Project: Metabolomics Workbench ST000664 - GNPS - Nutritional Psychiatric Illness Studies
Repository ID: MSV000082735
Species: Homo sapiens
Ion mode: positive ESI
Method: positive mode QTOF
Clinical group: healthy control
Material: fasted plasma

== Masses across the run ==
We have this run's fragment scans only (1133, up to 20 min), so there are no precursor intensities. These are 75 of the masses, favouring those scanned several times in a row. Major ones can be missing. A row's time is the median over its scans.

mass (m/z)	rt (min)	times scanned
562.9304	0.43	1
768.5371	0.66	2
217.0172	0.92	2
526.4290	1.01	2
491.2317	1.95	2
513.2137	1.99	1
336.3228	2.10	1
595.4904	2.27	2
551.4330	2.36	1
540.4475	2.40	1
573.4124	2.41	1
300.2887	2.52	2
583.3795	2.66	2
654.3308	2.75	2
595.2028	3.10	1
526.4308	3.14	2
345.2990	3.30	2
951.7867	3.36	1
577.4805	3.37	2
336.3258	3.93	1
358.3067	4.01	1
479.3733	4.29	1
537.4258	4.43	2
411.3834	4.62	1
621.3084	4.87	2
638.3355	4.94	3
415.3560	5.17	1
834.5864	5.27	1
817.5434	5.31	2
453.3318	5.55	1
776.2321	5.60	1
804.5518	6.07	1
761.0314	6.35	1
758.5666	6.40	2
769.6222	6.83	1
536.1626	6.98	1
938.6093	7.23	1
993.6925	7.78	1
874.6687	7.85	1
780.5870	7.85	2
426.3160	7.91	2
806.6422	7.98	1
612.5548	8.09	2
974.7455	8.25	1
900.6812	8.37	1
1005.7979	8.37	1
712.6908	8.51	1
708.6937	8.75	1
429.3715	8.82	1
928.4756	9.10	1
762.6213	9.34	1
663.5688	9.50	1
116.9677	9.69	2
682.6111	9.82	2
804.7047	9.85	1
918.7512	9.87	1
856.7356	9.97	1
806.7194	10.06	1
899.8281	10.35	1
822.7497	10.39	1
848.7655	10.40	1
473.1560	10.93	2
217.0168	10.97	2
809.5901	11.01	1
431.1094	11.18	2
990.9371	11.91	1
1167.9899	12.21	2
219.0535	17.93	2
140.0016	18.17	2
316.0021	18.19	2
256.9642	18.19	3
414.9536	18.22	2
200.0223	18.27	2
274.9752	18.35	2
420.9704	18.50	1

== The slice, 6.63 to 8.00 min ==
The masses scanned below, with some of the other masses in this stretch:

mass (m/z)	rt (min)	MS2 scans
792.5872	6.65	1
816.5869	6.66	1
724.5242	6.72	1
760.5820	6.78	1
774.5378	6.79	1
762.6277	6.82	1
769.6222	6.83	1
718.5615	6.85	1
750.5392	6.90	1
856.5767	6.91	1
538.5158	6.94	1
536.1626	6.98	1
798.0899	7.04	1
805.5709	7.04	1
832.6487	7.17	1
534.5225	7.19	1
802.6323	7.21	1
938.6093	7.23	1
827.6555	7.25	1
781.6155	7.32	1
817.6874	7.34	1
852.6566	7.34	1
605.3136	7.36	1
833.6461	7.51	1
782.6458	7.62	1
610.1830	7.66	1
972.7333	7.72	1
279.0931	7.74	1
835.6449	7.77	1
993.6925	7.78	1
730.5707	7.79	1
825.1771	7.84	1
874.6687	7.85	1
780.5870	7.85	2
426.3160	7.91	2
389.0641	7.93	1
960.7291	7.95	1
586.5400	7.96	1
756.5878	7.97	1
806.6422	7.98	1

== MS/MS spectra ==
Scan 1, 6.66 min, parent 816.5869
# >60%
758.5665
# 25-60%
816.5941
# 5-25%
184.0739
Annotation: Ion formula C48H83NO7P+; adduct and structure open. A better scan would help confirm this.

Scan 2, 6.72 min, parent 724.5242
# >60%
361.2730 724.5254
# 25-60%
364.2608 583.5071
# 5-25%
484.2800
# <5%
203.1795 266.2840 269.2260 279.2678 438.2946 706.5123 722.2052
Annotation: Neutral losses: C2H8NO4P to 583.5071. Fragment formulas: 583.5071 C39H67O3+, 364.2608 C18H39NO4P+, 361.2730 C23H37O3+. A weak lead: PE O-36:5, C41H74NO7P, [M+H]+. Confidence 0.59.

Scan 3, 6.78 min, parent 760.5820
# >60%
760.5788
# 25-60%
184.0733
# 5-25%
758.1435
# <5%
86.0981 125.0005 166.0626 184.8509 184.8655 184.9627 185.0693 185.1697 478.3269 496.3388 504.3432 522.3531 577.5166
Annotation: Lipid: PC 34:1 (C42H82NO8P, [M+H]+).

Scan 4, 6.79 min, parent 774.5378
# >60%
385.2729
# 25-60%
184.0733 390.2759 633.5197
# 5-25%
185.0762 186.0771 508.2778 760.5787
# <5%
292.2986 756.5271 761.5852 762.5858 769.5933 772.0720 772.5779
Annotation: Ion formula C45H77NO7P+; adduct and structure open. Confidence 1.00.

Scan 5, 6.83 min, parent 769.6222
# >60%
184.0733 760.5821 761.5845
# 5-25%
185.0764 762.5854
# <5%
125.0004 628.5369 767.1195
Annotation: Level 4: C44H86N2O6P+.

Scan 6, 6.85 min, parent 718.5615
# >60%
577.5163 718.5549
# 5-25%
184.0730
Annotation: Tentative composition C40H79NO7P+. What was isolated is the M+2 isotope of that ion.

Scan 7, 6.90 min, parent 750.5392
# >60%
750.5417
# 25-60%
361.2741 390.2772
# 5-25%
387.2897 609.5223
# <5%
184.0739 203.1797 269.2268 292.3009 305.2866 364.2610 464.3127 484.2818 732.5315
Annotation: Fragment formulas: 484.2818 C25H43NO6P+, 390.2772 C20H41NO4P+, 387.2897 C25H39O3+, 361.2741 C23H37O3+. Ion C43H77NO7P+, likely [M+H]+ of C43H76NO7P; structure open. Confidence 0.99.

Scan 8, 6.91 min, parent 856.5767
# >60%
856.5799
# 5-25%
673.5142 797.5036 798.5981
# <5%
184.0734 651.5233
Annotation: Ion formula C48H84NNaO8P+; adduct and structure open.

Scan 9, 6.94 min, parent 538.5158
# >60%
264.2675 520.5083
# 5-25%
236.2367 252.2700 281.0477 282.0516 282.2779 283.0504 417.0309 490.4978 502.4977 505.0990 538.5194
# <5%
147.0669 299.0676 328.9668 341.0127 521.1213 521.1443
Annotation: Level 3: Cer 18:1;O2/16:0 | C34H67NO3 | [M+H]+. Double-bond positions are not determined.

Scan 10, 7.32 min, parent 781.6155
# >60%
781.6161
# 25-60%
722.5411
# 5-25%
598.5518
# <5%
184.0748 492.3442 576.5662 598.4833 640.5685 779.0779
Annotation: Ion formula C43H87N2NaO6P+; adduct and structure open.

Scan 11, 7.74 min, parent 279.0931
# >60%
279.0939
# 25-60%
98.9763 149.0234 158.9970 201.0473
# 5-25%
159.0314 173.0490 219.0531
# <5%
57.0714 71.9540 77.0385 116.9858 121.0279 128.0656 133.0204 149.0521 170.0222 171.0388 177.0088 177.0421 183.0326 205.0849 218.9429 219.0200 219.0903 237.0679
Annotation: Neutral losses: C6H6 to 201.0473. [M+H]+ of C18H15OP: Triphenylphosphine oxide, O=P(c1ccccc1)(c1ccccc1)c1ccccc1, or an isomer much like it.

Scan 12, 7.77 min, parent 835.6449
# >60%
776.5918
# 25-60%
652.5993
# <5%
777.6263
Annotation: A weak lead: SM 42:3;O2, C47H91N2O6P, [M+Na]+. What was isolated is the M+2 isotope of that ion. Confidence 0.62.

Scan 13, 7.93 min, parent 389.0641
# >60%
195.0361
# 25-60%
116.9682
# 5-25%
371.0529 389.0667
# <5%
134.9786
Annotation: The ion at 195.0361 would be the monomer if this is a proton-bound dimer.

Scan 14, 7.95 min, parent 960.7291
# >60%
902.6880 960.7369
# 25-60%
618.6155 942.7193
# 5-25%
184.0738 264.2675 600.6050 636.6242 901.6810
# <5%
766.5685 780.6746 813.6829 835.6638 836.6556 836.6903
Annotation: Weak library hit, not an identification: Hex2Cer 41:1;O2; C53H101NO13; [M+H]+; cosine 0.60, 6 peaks.

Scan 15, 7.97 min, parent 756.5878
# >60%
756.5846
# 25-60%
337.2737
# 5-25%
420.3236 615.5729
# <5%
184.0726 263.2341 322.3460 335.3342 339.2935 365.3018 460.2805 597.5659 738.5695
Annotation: Neutral losses: C2H8NO4P to 615.5729. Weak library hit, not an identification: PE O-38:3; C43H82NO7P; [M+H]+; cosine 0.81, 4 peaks. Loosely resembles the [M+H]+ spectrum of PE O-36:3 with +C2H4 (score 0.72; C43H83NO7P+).

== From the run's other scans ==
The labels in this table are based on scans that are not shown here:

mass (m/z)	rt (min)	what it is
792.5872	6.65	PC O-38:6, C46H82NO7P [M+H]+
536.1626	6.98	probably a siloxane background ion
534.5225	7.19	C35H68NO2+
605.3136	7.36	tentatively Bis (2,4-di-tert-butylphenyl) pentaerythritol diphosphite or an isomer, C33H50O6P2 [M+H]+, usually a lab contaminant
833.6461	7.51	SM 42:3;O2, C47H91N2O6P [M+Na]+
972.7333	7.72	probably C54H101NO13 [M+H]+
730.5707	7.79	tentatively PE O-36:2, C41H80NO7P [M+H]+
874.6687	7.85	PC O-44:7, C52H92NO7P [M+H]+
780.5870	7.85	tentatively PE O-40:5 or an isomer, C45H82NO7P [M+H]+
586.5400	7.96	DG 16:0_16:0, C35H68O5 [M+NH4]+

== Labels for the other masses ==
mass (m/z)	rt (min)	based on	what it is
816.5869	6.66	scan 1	probably C48H83NO7P+
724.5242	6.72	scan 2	tentatively PE O-36:5, C41H74NO7P [M+H]+
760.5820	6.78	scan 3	PC 34:1, C42H82NO8P [M+H]+
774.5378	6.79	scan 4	C45H77NO7P+
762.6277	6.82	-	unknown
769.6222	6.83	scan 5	C44H86N2O6P+
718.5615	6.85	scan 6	perhaps an isotope peak of C40H79NO7P+
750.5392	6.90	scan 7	probably C43H76NO7P [M+H]+
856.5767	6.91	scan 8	probably C48H84NNaO8P+
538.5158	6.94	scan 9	Cer 18:1;O2/16:0, C34H67NO3 [M+H]+
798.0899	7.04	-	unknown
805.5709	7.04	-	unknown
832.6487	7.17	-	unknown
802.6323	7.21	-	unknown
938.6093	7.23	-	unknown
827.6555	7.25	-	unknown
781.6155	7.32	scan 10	probably C43H87N2NaO6P+
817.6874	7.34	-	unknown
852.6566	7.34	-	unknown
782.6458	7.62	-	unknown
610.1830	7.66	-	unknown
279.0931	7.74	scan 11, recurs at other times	likely Triphenylphosphine oxide or an isomer, C18H15OP [M+H]+, usually a lab contaminant (perhaps background, or a peak's tail)
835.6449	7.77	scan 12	perhaps an isotope peak of C47H91N2NaO6P+
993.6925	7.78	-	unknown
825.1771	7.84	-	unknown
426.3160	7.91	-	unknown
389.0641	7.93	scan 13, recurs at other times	unknown (perhaps background, or a peak's tail)
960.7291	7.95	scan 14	unknown
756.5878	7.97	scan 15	unknown
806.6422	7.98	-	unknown